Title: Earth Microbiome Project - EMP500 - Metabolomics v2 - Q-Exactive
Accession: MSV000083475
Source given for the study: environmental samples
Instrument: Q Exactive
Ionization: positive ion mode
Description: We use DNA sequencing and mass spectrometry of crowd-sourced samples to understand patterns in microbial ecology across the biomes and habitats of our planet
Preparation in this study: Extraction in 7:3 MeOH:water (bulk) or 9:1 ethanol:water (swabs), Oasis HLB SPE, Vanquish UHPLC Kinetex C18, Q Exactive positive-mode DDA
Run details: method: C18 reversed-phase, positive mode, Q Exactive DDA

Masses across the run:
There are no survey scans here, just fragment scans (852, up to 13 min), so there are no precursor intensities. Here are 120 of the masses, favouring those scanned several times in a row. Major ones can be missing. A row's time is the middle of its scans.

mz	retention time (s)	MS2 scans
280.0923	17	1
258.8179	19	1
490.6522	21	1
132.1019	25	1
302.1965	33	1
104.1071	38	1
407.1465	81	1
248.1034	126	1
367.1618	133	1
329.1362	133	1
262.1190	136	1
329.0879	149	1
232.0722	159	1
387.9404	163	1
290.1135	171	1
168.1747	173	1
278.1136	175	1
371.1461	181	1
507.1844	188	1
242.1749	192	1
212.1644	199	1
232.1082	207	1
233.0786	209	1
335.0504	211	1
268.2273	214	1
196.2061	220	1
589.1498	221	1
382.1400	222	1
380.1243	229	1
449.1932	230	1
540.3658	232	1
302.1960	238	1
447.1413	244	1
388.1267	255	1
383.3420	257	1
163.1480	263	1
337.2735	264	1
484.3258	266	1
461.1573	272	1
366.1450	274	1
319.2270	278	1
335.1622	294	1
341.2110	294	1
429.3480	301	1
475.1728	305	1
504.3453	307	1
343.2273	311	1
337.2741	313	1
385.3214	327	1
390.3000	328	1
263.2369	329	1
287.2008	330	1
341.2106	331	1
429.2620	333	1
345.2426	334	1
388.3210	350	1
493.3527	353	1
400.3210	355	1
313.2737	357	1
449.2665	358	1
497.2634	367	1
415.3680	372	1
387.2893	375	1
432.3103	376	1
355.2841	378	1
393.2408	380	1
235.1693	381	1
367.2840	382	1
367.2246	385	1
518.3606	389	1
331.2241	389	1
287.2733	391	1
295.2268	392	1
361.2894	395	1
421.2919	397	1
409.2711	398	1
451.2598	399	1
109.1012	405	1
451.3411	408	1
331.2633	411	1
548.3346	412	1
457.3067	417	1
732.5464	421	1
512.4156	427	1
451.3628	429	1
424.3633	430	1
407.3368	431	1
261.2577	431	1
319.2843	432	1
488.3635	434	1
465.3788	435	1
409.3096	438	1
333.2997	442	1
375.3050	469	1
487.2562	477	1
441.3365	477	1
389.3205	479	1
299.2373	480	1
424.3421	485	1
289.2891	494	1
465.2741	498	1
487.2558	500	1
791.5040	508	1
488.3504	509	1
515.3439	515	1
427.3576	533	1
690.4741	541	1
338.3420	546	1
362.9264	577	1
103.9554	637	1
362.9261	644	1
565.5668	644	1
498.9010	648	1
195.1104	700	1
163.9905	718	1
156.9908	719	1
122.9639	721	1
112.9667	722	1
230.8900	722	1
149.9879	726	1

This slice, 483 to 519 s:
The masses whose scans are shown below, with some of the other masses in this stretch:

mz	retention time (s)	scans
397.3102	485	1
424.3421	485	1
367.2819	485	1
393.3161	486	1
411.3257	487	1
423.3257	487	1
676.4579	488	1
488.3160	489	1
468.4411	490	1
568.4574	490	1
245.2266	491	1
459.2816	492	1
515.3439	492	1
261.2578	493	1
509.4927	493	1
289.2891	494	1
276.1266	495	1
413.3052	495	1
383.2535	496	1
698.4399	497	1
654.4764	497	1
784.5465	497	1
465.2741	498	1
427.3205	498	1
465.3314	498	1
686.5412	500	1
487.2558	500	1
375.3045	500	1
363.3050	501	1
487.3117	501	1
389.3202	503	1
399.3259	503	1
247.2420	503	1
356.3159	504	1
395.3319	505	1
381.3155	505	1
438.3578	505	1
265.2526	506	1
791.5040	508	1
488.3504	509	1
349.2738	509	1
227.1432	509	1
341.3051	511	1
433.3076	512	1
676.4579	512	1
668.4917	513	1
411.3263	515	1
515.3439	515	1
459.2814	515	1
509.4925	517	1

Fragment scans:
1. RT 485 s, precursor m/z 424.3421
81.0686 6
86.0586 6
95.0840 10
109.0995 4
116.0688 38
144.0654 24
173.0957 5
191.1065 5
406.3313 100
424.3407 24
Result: Mass differences fit H2O to 406.3313. Fragments with one fitting formula: 144.0654 C6H10NO3+.

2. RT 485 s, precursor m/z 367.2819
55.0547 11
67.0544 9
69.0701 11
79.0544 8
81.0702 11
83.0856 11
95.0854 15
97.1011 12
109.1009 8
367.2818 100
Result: Probably MG 17:0, C20H40O4, as [M+Na]+. This ion alone may not settle the call.
Assigned peaks: 55.0547 = C4H7+ | 67.0544 = C5H7+ | 69.0701 = C5H9+ | 79.0544 = C6H7+ | 81.0702 = C6H9+ | 83.0856 = C6H11+ | 95.0854 = C7H11+ | 97.1011 = C7H13+ | 109.1009 = C8H13+ | 367.2818 = precursor

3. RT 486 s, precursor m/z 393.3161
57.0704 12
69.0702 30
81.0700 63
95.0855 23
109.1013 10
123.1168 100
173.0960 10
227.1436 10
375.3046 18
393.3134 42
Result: The ion is C28H41O+. Class: Steroids and steroid derivatives.
Assigned peaks: 57.0704 = C4H9+ | 69.0702 = C5H9+ | 81.0700 = C6H9+ | 95.0855 = C7H11+ | 109.1013 = C8H13+ | 123.1168 = C9H15+ | 173.0960 = C12H13O+ | 227.1436 = C16H19O+ | 375.3046 = C28H39+ (H2O lost) | 393.3134 = precursor

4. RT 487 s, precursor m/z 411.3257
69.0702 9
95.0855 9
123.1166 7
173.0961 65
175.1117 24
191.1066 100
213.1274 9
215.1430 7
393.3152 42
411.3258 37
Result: The ion is C28H43O2+. Class: Steroids and steroid derivatives.
Assigned peaks: 69.0702 = C5H9+ | 95.0855 = C7H11+ | 123.1166 = C9H15+ | 173.0961 = C12H13O+ | 175.1117 = C12H15O+ | 191.1066 = C12H15O2+ | 213.1274 = C15H17O+ | 215.1430 = C15H19O+ | 393.3152 = C28H41O+ (H2O lost) | 411.3258 = precursor

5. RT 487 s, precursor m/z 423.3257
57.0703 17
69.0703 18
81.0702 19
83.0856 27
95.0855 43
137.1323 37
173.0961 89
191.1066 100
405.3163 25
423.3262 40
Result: The ion is C29H43O2+. Class: Steroids and steroid derivatives.
Assigned peaks: 57.0703 = C4H9+ | 69.0703 = C5H9+ | 81.0702 = C6H9+ | 83.0856 = C6H11+ | 95.0855 = C7H11+ | 137.1323 = C10H17+ | 173.0961 = C12H13O+ | 191.1066 = C12H15O2+ | 405.3163 = C29H41O+ (H2O lost) | 423.3262 = precursor

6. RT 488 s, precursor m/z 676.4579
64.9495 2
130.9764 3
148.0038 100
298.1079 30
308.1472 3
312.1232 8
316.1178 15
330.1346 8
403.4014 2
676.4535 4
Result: Best ion formula, uncertain: C37H67NNaO6S+.

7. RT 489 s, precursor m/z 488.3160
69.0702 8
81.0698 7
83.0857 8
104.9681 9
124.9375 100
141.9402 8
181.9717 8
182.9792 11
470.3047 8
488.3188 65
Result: Fragments with one fitting formula: 83.0857 C6H11+, 81.0698 C6H9+, 69.0702 C5H9+.

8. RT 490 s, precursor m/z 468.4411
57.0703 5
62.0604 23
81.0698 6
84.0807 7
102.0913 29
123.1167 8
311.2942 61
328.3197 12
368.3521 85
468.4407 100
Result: Likely CCCCCCCCCCCCCCCCCC(=O)OCCN1C(C)(C)CC(O)CC1(C)C or a close isomer (C29H57NO3, [M+H]+). Class: Fatty Acyls.
Assigned peaks: 57.0703 = C4H9+ | 62.0604 = C2H8NO+ | 81.0698 = C6H9+ | 84.0807 = C5H10N+ | 102.0913 = C5H12NO+ | 123.1167 = C9H15+ | 311.2942 = C20H39O2+ | 368.3521 = C23H46NO2+ | 468.4407 = precursor

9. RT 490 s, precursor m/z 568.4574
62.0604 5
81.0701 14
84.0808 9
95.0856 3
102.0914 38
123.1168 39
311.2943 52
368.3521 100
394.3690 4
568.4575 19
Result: The ion is C33H62NO6+. Class: Fatty Acyls.
Assigned peaks: 62.0604 = C2H8NO+ | 81.0701 = C6H9+ | 84.0808 = C5H10N+ | 102.0914 = C5H12NO+ | 123.1168 = C9H15+ | 311.2943 = C20H39O2+ | 368.3521 = C23H46NO2+ | 568.4575 = precursor

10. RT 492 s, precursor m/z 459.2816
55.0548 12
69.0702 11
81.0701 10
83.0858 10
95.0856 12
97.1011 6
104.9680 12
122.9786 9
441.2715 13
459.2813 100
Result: Mass differences fit H2O to 441.2715. Fragments with one fitting formula: 97.1011 C7H13+, 95.0856 C7H11+, 83.0858 C6H11+, 81.0701 C6H9+, 69.0702 C5H9+, 55.0548 C4H7+. Ranked ion formulas (unconfirmed): C21H39N4O7+, score 0.48.

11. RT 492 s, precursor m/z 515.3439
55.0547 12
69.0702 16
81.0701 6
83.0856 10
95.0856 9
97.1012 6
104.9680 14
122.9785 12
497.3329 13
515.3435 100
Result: Mass differences fit H2O to 497.3329. Fragments with one fitting formula: 97.1012 C7H13+, 95.0856 C7H11+, 83.0856 C6H11+, 81.0701 C6H9+, 69.0702 C5H9+, 55.0547 C4H7+.

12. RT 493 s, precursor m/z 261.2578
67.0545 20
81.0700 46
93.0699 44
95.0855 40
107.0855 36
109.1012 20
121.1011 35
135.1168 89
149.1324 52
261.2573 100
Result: The ion is C19H33+.
Assigned peaks: 67.0545 = C5H7+ | 81.0700 = C6H9+ | 93.0699 = C7H9+ | 95.0855 = C7H11+ | 107.0855 = C8H11+ | 109.1012 = C8H13+ | 135.1168 = C10H15+ | 149.1324 = C11H17+ | 261.2573 = precursor

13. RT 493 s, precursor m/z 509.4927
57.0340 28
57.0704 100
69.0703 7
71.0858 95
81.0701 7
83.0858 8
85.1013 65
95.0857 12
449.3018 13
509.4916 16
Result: Best ion formula, uncertain: C33H65O3+.
Assigned peaks: 57.0340 = C3H5O+ | 57.0704 = C4H9+ | 69.0703 = C5H9+ | 71.0858 = C5H11+ | 81.0701 = C6H9+ | 83.0858 = C6H11+ | 85.1013 = C6H13+ | 95.0857 = C7H11+ | 509.4916 = precursor

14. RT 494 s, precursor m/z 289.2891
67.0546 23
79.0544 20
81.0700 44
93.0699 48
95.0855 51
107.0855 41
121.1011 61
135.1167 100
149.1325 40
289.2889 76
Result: The ion is C21H37+.
Assigned peaks: 67.0546 = C5H7+ | 79.0544 = C6H7+ | 81.0700 = C6H9+ | 93.0699 = C7H9+ | 95.0855 = C7H11+ | 107.0855 = C8H11+ | 135.1167 = C10H15+ | 149.1325 = C11H17+ | 289.2889 = precursor

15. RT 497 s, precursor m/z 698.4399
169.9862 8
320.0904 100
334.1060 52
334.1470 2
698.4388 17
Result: Best ion formula, uncertain: C42H61NNaO6+. This ion alone may not settle the call.
Assigned peaks: 320.0904 = C17H15NNaO4+ | 334.1060 = C18H17NNaO4+ | 698.4388 = precursor

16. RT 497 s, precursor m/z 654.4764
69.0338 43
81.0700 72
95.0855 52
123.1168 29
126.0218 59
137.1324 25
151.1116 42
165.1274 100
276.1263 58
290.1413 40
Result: Fragments with one fitting formula: 165.1274 C11H17O+, 151.1116 C10H15O+, 137.1324 C10H17+, 123.1168 C9H15+, 95.0855 C7H11+, 81.0700 C6H9+, 69.0338 C4H5O+. Ranked ion formulas (unconfirmed): C37H68NO6S+, score 0.13.

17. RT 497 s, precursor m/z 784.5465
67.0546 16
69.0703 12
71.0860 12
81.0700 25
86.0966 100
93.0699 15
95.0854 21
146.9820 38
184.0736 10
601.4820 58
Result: Fragments with one fitting formula: 95.0854 C7H11+, 93.0699 C7H9+, 86.0966 C5H12N+, 81.0700 C6H9+, 71.0860 C5H11+, 69.0703 C5H9+, 67.0546 C5H7+.

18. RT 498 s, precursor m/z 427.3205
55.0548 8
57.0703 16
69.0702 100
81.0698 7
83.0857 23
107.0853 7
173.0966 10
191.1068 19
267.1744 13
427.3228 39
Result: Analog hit: Ergosterol peroxide | CC(C)C(C)C=CC(C)C1CCC2C1(C)CCC1C23C=CC2(CC(O)CCC12C)OO3 | [M+H]+ | delta -2.0157 | -H2. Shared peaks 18, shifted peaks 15. Ion C28H43O3+, neutral C28H42O3. The link is tentative.
Assigned peaks: 55.0548 = C4H7+ | 57.0703 = C4H9+ | 69.0702 = C5H9+ | 81.0698 = C6H9+ | 83.0857 = C6H11+ | 107.0853 = C8H11+ | 173.0966 = C12H13O+ | 191.1068 = C12H15O2+ | 267.1744 = C19H23O+ | 427.3228 = precursor

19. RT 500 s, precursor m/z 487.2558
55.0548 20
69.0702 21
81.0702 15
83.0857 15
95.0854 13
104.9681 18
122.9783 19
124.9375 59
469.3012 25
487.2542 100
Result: Fragments with one fitting formula: 95.0854 C7H11+, 83.0857 C6H11+, 81.0702 C6H9+, 69.0702 C5H9+, 55.0548 C4H7+.

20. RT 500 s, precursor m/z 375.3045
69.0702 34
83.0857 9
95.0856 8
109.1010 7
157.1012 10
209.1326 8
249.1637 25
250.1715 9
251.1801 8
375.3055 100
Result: The ion is C28H39+.
Assigned peaks: 69.0702 = C5H9+ | 83.0857 = C6H11+ | 95.0856 = C7H11+ | 109.1010 = C8H13+ | 157.1012 = C12H13+ | 209.1326 = C16H17+ | 249.1637 = C19H21+ | 250.1715 = C19H22+• | 251.1801 = C19H23+ | 375.3055 = precursor

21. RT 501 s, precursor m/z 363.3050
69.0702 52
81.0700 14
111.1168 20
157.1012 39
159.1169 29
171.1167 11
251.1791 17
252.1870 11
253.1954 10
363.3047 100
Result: Best ion formula, uncertain: C27H39+.
Assigned peaks: 69.0702 = C5H9+ | 81.0700 = C6H9+ | 111.1168 = C8H15+ | 157.1012 = C12H13+ | 159.1169 = C12H15+ | 171.1167 = C13H15+ | 251.1791 = C19H23+ | 252.1870 = C19H24+• | 253.1954 = C19H25+ | 363.3047 = precursor

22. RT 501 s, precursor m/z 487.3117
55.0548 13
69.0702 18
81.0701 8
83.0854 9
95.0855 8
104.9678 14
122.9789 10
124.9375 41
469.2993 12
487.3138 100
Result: Fragments with one fitting formula: 95.0855 C7H11+, 83.0854 C6H11+, 81.0701 C6H9+, 69.0702 C5H9+.

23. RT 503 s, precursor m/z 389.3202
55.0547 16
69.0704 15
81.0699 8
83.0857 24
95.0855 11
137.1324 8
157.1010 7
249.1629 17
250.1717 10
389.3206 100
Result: Best ion formula, uncertain: C29H41+.
Assigned peaks: 55.0547 = C4H7+ | 69.0704 = C5H9+ | 81.0699 = C6H9+ | 83.0857 = C6H11+ | 95.0855 = C7H11+ | 137.1324 = C10H17+ | 157.1010 = C12H13+ | 249.1629 = C19H21+ | 250.1717 = C19H22+• | 389.3206 = precursor

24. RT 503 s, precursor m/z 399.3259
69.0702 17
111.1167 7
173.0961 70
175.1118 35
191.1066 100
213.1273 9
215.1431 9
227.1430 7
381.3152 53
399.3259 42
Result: Ion C27H43O2+, likely [M+H]+ of C27H42O2; structure open. Class: Steroids and steroid derivatives.
Ranked candidates for C27H42O2 [M+H]+: CC(C)CCCC(C)C1CCC2C3=C(CCC21C)C1(C)CCC(O)CC1=CC3=O: 44% | CC1=C(C=CC2=CCCC3(C)C2CCC3C(C)CCCC(C)C)CC(O)CC1=O: 6% | not listed: 50%
Assigned peaks: 69.0702 = C5H9+ | 111.1167 = C8H15+ | 173.0961 = C12H13O+ | 175.1118 = C12H15O+ | 191.1066 = C12H15O2+ | 213.1273 = C15H17O+ | 215.1431 = C15H19O+ | 227.1430 = C16H19O+ | 381.3152 = C27H41O+ (H2O lost) | 399.3259 = precursor

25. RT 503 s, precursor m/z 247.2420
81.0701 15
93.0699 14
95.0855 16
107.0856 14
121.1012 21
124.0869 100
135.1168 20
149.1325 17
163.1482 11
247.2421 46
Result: The ion is C18H31+.
Ranked candidates: octadeca-7,9,12-trien-6-ol, CCCCCC=CCC=CC=CC(O)CCCCC as [M+H-H2O]+: 16% | octadeca-9,12,15-trien-8-ol, CCC=CCC=CCC=CC(O)CCCCCCC as [M+H-H2O]+: 8% | octadeca-3,6,9,12-tetraene, CCC=CCC=CCC=CCC=CCCCCC as [M+H]+: 6% | not listed: 70%
Assigned peaks: 81.0701 = C6H9+ | 93.0699 = C7H9+ | 95.0855 = C7H11+ | 107.0856 = C8H11+ | 135.1168 = C10H15+ | 149.1325 = C11H17+ (C7H14 lost) | 163.1482 = C12H19+ (C6H12 lost) | 247.2421 = precursor

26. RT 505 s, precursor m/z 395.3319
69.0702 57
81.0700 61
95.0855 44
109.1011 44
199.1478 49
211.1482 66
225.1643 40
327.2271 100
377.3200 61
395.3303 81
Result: The ion is C28H43O+. Class: Steroids and steroid derivatives.
Assigned peaks: 69.0702 = C5H9+ | 81.0700 = C6H9+ | 95.0855 = C7H11+ | 109.1011 = C8H13+ | 199.1478 = C15H19+ | 211.1482 = C16H19+ | 225.1643 = C17H21+ | 377.3200 = C28H41+ (H2O lost) | 395.3303 = precursor

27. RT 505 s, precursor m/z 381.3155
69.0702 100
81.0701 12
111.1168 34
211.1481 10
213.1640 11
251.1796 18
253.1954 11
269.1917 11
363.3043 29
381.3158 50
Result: Elutes with scan 24, and together they fit one molecule, C27H42O2, as [M+H]+ there and [M+H-H2O]+ here. So this ion is probably C27H41O+.
Assigned peaks: 69.0702 = C5H9+ | 81.0701 = C6H9+ | 111.1168 = C8H15+ | 211.1481 = C16H19+ | 213.1640 = C16H21+ | 251.1796 = C19H23+ | 253.1954 = C19H25+ | 363.3043 = C27H39+ (H2O lost) | 381.3158 = precursor

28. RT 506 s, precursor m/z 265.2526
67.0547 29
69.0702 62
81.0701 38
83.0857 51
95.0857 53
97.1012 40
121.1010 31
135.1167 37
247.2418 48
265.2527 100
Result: C18H34O2, seen as [M+H-H2O]+: FA 18:1. The chain is known only by its carbons and double bonds. Compound class: fatty acid.
Assigned peaks: 67.0547 = C5H7+ | 69.0702 = C5H9+ | 81.0701 = C6H9+ | 83.0857 = C6H11+ | 95.0857 = C7H11+ | 97.1012 = C7H13+ | 135.1167 = C10H15+ | 247.2418 = C18H31+ (H2O lost) | 265.2527 = precursor

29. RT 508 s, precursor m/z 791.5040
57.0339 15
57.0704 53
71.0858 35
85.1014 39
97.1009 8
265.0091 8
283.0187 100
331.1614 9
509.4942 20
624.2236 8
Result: Fragments with one fitting formula: 97.1009 C7H13+, 85.1014 C6H13+, 71.0858 C5H11+, 57.0704 C4H9+, 57.0339 C3H5O+.

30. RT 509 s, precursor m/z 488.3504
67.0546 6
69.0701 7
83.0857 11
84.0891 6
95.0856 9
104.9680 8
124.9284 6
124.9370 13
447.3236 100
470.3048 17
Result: Fragments with one fitting formula: 95.0856 C7H11+, 83.0857 C6H11+, 69.0701 C5H9+, 67.0546 C5H7+. Ranked ion formulas (unconfirmed): C26H51NO5P+, score 0.21.

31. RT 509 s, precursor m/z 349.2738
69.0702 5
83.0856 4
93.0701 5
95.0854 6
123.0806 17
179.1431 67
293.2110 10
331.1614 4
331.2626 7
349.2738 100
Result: The ion is C22H37O3+.
Assigned peaks: 69.0702 = C5H9+ | 83.0856 = C6H11+ | 93.0701 = C7H9+ | 95.0854 = C7H11+ | 123.0806 = C8H11O+ | 179.1431 = C12H19O+ | 293.2110 = C18H29O3+ (C4H8 lost) | 331.2626 = C22H35O2+ (H2O lost) | 349.2738 = precursor

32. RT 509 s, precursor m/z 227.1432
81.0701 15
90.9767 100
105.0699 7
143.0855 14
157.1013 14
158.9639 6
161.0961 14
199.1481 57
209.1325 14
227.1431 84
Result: The ion is C16H19O+.
Assigned peaks: 81.0701 = C6H9+ | 105.0699 = C8H9+ | 143.0855 = C11H11+ (C5H8O lost) | 157.1013 = C12H13+ (C4H6O lost) | 161.0961 = C11H13O+ (C5H6 lost) | 199.1481 = C15H19+ (CO lost) | 209.1325 = C16H17+ (H2O lost) | 227.1431 = precursor

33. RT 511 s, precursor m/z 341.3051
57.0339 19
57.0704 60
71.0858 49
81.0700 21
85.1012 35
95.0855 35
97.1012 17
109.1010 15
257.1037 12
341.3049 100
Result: A weak lead: MG 18:0, C21H42O4, [M+H-H2O]+.
Assigned peaks: 57.0339 = C3H5O+ | 57.0704 = C4H9+ | 71.0858 = C5H11+ | 81.0700 = C6H9+ | 85.1012 = C6H13+ | 95.0855 = C7H11+ | 97.1012 = C7H13+ | 109.1010 = C8H13+ | 341.3049 = precursor

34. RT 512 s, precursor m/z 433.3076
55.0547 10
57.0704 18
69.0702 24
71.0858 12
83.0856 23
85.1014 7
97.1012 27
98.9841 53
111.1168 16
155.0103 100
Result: Best ion formula, uncertain: C25H41N2O4+. This scan alone may not settle the call.

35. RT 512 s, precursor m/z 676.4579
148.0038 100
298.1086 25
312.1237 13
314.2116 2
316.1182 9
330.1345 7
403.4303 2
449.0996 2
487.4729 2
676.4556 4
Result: Best ion formula, uncertain: C37H67NNaO6S+.
Assigned peaks: 298.1086 = C12H21NNaO4S+ | 676.4556 = precursor

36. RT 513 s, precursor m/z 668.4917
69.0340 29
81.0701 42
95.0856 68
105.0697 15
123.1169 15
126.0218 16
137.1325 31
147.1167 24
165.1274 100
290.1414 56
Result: Fragments with one fitting formula: 165.1274 C11H17O+, 147.1167 C11H15+, 137.1325 C10H17+, 123.1169 C9H15+, 105.0697 C8H9+, 95.0856 C7H11+, 81.0701 C6H9+, 69.0340 C4H5O+. Ranked ion formulas (unconfirmed): C38H70NO6S+, score 0.11.

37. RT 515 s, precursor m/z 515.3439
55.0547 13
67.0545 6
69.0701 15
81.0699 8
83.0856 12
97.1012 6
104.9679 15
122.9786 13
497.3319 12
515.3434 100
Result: Fragments with one fitting formula: 97.1012 C7H13+, 83.0856 C6H11+, 81.0699 C6H9+, 69.0701 C5H9+, 67.0545 C5H7+, 55.0547 C4H7+.

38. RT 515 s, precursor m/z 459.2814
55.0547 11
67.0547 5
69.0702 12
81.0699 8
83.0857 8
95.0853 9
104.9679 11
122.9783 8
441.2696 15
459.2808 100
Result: Fragments with one fitting formula: 95.0853 C7H11+, 83.0857 C6H11+, 81.0699 C6H9+, 69.0702 C5H9+, 67.0547 C5H7+, 55.0547 C4H7+.

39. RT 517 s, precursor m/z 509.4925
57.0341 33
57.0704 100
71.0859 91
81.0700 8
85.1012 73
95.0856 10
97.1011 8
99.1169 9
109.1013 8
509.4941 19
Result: Best ion formula, uncertain: C33H65O3+.
Assigned peaks: 57.0341 = C3H5O+ | 57.0704 = C4H9+ | 71.0859 = C5H11+ | 81.0700 = C6H9+ | 85.1012 = C6H13+ | 95.0856 = C7H11+ | 97.1011 = C7H13+ | 99.1169 = C7H15+ | 109.1013 = C8H13+ | 509.4941 = precursor

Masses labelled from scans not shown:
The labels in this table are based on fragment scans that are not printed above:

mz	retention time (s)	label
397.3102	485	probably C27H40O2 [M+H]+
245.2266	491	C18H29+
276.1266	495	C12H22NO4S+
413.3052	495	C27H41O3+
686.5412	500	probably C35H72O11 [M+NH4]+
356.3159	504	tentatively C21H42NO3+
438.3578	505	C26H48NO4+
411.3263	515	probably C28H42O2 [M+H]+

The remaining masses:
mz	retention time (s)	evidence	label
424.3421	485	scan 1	unassigned
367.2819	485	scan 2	likely MG 17:0, C20H40O4 [M+Na]+
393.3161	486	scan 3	C28H41O+
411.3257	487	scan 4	C28H43O2+
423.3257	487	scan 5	C29H43O2+
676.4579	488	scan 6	tentatively C37H67NNaO6S+
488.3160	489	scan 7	unassigned
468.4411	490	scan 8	likely CCCCCCCCCCCCCCCCCC(=O)OCCN1C(C)(C)CC(O)CC1(C)C or an isomer, C29H57NO3 [M+H]+, usually a lab contaminant
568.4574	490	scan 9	C33H62NO6+
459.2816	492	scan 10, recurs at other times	unassigned (perhaps background, or a peak's tail)
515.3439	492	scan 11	unassigned
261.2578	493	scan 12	C19H33+
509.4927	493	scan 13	tentatively C33H65O3+
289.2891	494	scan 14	C21H37+
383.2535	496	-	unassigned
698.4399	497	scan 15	tentatively C42H61NNaO6+
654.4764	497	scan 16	unassigned
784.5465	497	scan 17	unassigned
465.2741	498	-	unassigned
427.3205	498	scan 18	probably C28H42O3 [M+H]+
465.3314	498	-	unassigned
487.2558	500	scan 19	unassigned
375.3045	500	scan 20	C28H39+
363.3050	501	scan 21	tentatively C27H39+
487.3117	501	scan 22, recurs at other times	unassigned (perhaps background, or a peak's tail)
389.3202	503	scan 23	tentatively C29H41+
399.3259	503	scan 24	probably C27H42O2 [M+H]+
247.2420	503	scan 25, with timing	probably [M+H-2H2O]+ of the molecule that gives 265.2526 (putatively FA 18:1)
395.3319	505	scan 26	C28H43O+
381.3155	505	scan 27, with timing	probably [M+H-H2O]+ of the molecule that gives 399.3259 (C27H42O2)
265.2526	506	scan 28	putatively FA 18:1, C18H34O2 [M+H-H2O]+
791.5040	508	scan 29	unassigned
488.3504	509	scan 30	unassigned
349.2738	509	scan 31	C22H37O3+
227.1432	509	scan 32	C16H19O+
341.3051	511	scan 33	tentatively MG 18:0, C21H42O4 [M+H-H2O]+
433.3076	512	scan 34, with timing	tentatively C25H41N2O4+, though it may just be [M+Na]+ of the molecule that gives 411.3263 (C28H42O2)
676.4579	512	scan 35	tentatively C37H67NNaO6S+
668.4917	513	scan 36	unassigned
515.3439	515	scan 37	unassigned
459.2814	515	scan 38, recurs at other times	unassigned (perhaps background, or a peak's tail)
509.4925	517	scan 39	tentatively C33H65O3+

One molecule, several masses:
- At 503 s, 2 masses probably come from one molecule, C27H42O2: 399.3259 [M+H]+ and 381.3155 [M+H-H2O]+.
- At 506 s, 2 masses probably come from one molecule, putatively FA 18:1 (C18H34O2): 265.2526 [M+H-H2O]+ and 247.2420 [M+H-2H2O]+.